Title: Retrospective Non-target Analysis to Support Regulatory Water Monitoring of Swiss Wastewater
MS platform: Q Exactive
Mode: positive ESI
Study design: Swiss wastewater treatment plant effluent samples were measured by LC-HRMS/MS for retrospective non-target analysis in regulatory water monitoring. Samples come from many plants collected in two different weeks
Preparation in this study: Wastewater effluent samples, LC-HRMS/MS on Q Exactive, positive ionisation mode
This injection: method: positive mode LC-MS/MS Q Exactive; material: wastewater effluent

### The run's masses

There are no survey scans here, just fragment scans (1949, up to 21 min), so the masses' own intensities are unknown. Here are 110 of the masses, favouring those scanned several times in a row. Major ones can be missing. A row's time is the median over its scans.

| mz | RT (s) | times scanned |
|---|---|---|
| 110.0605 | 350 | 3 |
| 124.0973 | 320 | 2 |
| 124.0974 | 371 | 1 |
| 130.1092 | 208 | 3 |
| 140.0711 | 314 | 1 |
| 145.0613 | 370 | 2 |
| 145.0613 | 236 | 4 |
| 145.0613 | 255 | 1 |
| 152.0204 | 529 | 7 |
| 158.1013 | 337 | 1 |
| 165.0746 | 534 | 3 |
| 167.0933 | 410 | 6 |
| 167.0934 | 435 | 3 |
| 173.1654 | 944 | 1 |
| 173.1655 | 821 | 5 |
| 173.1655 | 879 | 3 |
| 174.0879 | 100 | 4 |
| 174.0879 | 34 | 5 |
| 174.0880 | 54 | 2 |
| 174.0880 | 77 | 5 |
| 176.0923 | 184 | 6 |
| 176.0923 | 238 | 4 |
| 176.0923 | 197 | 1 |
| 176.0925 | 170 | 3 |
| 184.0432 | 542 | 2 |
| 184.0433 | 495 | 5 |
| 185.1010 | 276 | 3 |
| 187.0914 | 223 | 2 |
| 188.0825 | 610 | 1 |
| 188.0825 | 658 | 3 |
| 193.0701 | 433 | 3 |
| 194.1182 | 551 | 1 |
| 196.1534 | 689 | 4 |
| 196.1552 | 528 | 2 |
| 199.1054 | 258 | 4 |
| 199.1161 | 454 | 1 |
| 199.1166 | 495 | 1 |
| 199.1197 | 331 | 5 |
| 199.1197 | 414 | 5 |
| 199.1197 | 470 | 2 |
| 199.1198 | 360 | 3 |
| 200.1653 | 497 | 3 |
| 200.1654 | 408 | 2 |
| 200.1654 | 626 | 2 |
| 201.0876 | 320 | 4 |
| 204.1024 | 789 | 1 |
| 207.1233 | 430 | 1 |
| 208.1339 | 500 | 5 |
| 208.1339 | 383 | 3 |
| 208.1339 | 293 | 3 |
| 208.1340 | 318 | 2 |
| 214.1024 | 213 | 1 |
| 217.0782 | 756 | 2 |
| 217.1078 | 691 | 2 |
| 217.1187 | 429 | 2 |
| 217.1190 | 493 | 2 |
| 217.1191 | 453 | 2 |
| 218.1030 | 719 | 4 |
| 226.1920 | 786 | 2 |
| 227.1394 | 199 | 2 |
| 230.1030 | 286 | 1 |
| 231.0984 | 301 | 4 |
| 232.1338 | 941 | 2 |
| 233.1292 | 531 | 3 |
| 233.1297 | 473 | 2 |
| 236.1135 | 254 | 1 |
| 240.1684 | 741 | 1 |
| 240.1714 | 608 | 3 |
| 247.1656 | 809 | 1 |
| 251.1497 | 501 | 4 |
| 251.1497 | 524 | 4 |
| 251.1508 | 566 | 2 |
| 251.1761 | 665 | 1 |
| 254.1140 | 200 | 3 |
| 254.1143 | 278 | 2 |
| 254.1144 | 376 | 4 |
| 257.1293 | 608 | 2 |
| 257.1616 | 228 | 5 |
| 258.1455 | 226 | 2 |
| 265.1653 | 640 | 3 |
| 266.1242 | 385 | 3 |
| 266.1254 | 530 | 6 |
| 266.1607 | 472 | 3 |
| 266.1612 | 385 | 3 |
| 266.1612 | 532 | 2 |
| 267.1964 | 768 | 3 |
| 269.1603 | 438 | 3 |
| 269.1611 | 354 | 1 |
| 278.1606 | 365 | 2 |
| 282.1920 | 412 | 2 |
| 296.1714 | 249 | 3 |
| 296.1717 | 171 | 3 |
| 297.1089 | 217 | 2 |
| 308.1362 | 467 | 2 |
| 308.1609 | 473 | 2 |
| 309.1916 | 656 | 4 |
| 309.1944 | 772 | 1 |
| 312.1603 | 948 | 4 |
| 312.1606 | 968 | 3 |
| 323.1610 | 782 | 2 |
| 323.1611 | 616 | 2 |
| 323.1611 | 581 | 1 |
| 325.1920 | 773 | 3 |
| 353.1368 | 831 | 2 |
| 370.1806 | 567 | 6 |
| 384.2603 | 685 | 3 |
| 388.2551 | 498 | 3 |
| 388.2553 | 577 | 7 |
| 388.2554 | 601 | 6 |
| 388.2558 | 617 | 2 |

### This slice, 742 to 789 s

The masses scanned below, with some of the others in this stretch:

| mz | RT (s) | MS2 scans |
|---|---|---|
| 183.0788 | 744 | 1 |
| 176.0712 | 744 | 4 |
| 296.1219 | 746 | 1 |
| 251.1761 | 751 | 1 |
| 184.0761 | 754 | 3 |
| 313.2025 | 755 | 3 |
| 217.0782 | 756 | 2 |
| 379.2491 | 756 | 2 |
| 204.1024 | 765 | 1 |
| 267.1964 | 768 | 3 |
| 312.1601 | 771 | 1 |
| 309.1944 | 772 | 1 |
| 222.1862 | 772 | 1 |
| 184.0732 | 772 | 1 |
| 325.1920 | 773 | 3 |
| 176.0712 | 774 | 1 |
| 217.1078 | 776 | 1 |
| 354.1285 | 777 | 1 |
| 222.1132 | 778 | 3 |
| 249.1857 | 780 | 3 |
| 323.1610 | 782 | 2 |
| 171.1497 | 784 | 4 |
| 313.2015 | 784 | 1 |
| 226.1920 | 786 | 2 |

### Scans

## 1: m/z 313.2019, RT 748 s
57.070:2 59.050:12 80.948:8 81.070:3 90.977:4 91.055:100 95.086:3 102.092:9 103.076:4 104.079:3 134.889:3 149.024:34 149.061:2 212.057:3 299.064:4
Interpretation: Best ion formula, uncertain: C17H29O5+. This spectrum alone may not be enough to confirm it.

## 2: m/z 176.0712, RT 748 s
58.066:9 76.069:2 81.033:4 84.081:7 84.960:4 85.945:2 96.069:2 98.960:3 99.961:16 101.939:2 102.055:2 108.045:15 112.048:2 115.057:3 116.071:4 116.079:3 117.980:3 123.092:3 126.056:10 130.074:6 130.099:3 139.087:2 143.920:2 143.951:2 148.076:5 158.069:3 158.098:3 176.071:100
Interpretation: Neutral losses: CO to 148.076. Composition C10H10NO2+; not identified further. A better scan would help confirm this.

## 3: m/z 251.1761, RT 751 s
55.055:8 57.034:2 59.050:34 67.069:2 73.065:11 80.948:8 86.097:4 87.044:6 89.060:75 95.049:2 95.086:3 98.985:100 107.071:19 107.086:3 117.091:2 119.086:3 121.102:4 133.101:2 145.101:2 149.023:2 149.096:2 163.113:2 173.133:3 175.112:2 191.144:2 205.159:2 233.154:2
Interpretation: Best ion formula, uncertain: C14H23N2O2+. This spectrum alone may not be enough to confirm it.

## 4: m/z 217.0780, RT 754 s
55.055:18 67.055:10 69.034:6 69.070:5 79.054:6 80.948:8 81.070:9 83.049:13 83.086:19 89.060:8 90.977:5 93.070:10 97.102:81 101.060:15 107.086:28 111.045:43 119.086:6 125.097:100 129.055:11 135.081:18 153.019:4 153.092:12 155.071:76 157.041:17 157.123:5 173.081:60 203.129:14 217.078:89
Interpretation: Small ions: 155.071 C8H11O3+, 153.092 C9H13O2+, 89.060 C4H9O2+, 79.054 C6H7+. Formula: undetermined. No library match.

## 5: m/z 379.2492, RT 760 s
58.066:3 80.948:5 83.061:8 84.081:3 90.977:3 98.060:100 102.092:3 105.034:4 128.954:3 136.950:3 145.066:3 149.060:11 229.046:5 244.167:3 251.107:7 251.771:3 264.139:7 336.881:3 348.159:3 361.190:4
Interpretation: Small ions: 98.060 C5H8NO+, 83.061 C4H7N2+. Formula: undetermined. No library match.

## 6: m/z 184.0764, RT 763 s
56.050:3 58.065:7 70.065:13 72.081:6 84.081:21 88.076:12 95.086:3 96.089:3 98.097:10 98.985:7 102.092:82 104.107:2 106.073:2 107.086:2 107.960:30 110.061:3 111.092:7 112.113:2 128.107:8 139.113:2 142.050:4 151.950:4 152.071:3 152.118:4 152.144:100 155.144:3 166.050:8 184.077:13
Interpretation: Small ions: 111.092 C6H11N2+, 88.076 C4H10NO+, 58.065 C3H8N+. Formula: undetermined. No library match.

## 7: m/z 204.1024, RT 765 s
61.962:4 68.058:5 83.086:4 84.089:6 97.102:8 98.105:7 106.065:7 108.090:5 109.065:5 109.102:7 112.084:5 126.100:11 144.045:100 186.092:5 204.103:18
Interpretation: Assigned ions: 186.092 C12H12NO+, 144.045 C9H6NO+, 109.065 C7H9O+, 106.065 C7H8N+. Composition C12H14NO2+; not identified further.

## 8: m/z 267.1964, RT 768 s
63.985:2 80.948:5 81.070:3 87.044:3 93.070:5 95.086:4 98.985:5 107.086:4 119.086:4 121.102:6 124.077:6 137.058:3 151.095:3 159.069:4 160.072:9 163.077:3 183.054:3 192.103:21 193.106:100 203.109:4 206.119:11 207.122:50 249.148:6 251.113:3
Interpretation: Best ion formula, uncertain: C16H27O3+. This spectrum alone may not be enough to confirm it. Much of the strong signal is not assigned to this ion.

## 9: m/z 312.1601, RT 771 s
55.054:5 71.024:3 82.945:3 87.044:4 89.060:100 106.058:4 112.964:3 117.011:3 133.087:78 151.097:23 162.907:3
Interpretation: Best ion formula, uncertain: C19H22NO3+.
Possible structures for C19H18O3 [M+NH4]+ (probability): Tanshinone Iia, Cc1coc2c1C(=O)C(=O)c1c-2ccc2c1CCCC2(C)C: 15% | something else: 85%

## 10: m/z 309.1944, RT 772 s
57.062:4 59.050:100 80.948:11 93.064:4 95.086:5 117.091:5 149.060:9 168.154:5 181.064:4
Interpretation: Small ions: 95.086 C7H11+, 59.050 C3H7O+. Formula: undetermined. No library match.

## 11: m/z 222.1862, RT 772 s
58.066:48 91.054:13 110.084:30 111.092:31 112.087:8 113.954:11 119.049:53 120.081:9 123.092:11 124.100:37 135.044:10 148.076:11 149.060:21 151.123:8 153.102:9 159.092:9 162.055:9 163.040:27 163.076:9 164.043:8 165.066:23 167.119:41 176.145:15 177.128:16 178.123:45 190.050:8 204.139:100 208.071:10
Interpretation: Neutral losses: C2H7N to 177.128, C2H6O to 176.145. Assigned ions: 178.123 C11H16NO+, 119.049 C8H7O+, 58.066 C3H8N+. Best ion formula, uncertain: C14H24NO+.

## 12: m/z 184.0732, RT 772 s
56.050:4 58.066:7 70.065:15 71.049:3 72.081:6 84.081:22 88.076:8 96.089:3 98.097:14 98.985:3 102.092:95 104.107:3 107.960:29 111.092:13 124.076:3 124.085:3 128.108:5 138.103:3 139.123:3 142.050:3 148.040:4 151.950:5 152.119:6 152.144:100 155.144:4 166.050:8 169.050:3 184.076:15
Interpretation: Small ions: 102.092 C5H12NO+, 88.076 C4H10NO+, 84.081 C5H10N+, 70.065 C4H8N+, 58.066 C3H8N+. Possible markers: 84.081 (lysine or pipecolate immonium). Formula: undetermined. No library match.

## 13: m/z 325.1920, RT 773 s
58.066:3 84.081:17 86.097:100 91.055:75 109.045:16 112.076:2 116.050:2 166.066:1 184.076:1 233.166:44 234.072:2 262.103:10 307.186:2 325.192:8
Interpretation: Fragments: 233.166 C14H21N2O+, 91.055 C7H7+, 86.097 C5H12N+, 84.081 C5H10N+. Composition C20H25N2O2+; not identified further.

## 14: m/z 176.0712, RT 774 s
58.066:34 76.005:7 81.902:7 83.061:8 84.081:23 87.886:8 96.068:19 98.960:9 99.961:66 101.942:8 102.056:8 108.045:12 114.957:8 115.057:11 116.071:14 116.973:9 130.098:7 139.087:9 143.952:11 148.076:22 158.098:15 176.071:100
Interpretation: Neutral losses: CO to 148.076. Best ion formula, uncertain: C10H10NO2+. This spectrum alone may not be enough to confirm it.

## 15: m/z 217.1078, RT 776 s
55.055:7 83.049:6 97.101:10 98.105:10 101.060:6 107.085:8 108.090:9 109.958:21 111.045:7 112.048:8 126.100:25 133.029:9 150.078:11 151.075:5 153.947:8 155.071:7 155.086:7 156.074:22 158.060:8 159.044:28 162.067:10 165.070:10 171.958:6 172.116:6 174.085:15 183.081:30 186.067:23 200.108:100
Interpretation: Neutral losses: CH5N to 186.067. Small ions: 150.078 C6H8N5+, 111.045 C6H7O2+, 107.085 C8H11+, 97.101 C7H13+, 55.055 C4H7+. Formula: undetermined. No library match.

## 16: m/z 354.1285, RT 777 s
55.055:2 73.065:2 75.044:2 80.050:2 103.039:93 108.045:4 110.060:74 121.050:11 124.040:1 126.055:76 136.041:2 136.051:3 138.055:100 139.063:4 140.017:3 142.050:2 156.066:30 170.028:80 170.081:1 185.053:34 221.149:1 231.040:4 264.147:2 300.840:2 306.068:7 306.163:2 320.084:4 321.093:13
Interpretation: Small ions: 156.066 C7H10NO3+, 138.055 C7H8NO2+, 126.055 C6H8NO2+, 110.060 C6H8NO+, 103.039 C4H7O3+. Formula candidates: C16H21FN3O3S+ 0.21. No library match.

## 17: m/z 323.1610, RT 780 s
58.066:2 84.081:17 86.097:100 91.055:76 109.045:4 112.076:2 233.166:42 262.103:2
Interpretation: Assigned product ions: 233.166 C14H21N2O+, 91.055 C7H7+, 86.097 C5H12N+. C16H23N2O5+; most likely C16H22N2O5 as [M+H]+. No structure assigned.

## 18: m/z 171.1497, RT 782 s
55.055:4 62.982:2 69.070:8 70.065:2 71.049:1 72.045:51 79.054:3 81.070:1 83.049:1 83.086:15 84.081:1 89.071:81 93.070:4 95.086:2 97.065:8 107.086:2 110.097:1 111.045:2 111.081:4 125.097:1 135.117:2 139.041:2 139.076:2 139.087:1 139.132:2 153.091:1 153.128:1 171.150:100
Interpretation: Fragment formulas: 97.065 C6H9O+, 93.070 C7H9+, 89.071 C3H9N2O+, 83.086 C6H11+, 72.045 C3H6NO+, 69.070 C5H9+. C9H19N2O+; most likely C9H18N2O as [M+H]+. No structure assigned.
Possible structures for C9H18N2O [M+H]+ (probability): 3-Cyclohexyl-1,1-dimethylurea, CN(C)C(=O)NC1CCCCC1: 48% | something else: 52%

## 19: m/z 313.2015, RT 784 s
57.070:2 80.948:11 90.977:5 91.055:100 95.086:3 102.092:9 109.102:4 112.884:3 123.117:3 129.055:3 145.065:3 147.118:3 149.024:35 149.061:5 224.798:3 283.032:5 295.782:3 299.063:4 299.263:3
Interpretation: Small ions: 102.092 C5H12NO+, 91.055 C7H7+. Possible markers: 91.055 (benzyl or tropylium). Formula: undetermined. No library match.

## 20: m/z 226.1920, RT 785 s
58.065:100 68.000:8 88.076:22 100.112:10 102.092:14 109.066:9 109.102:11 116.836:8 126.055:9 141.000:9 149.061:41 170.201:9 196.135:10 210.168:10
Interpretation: Fragments: 109.102 C8H13+, 102.092 C5H12NO+, 88.076 C4H10NO+, 58.065 C3H8N+. Best ion formula, uncertain: C12H24N3O+.

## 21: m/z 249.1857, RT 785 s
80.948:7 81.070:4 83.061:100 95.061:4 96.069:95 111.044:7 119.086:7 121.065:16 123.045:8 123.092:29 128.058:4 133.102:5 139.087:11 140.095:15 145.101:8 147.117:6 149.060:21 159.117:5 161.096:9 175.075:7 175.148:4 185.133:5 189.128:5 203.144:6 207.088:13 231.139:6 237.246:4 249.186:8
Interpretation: Best ion formula, uncertain: C16H25O2+. This spectrum alone may not be enough to confirm it.

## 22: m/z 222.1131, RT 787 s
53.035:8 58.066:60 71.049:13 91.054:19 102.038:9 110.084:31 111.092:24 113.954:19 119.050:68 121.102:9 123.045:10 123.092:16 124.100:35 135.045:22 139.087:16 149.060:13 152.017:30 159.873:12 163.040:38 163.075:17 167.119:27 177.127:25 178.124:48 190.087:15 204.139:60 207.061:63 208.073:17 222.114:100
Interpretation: Neutral losses: CH4O to 190.087, CO2 to 178.124, C3H9N to 163.040. Best ion formula, uncertain: C12H16NO3+.

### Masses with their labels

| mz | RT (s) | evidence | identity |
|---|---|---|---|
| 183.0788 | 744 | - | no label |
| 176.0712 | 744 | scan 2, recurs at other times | probably C10H10NO2+ (perhaps background, or a peak's tail) |
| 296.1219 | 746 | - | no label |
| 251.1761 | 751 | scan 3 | tentatively C14H23N2O2+ |
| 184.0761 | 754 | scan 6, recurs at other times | no label (perhaps background, or a peak's tail) |
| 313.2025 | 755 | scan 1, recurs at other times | tentatively C17H29O5+ (perhaps background, or a peak's tail) |
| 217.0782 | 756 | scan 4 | no label |
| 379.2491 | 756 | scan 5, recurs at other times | no label (perhaps background, or a peak's tail) |
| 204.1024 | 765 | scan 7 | C12H14NO2+ |
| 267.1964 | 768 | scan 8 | tentatively C16H27O3+ (the spectrum may be mixed) |
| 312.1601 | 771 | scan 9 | tentatively C19H22NO3+ |
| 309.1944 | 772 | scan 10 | no label |
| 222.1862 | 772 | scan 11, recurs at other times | tentatively C14H24NO+ (perhaps background, or a peak's tail) |
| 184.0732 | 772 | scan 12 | no label |
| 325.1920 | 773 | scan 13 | C20H25N2O2+ |
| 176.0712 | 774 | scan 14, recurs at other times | tentatively C10H10NO2+ (perhaps background, or a peak's tail) |
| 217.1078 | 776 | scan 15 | no label |
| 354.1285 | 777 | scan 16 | no label |
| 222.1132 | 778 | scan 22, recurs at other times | tentatively C12H16NO3+ (perhaps background, or a peak's tail) |
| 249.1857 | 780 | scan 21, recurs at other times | tentatively C16H25O2+ (perhaps background, or a peak's tail) |
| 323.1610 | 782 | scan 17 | probably C16H22N2O5 [M+H]+ |
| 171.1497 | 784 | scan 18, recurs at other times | probably C9H18N2O [M+H]+ (perhaps background, or a peak's tail) |
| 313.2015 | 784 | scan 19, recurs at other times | no label (perhaps background, or a peak's tail) |
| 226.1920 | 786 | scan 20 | tentatively C12H24N3O+ |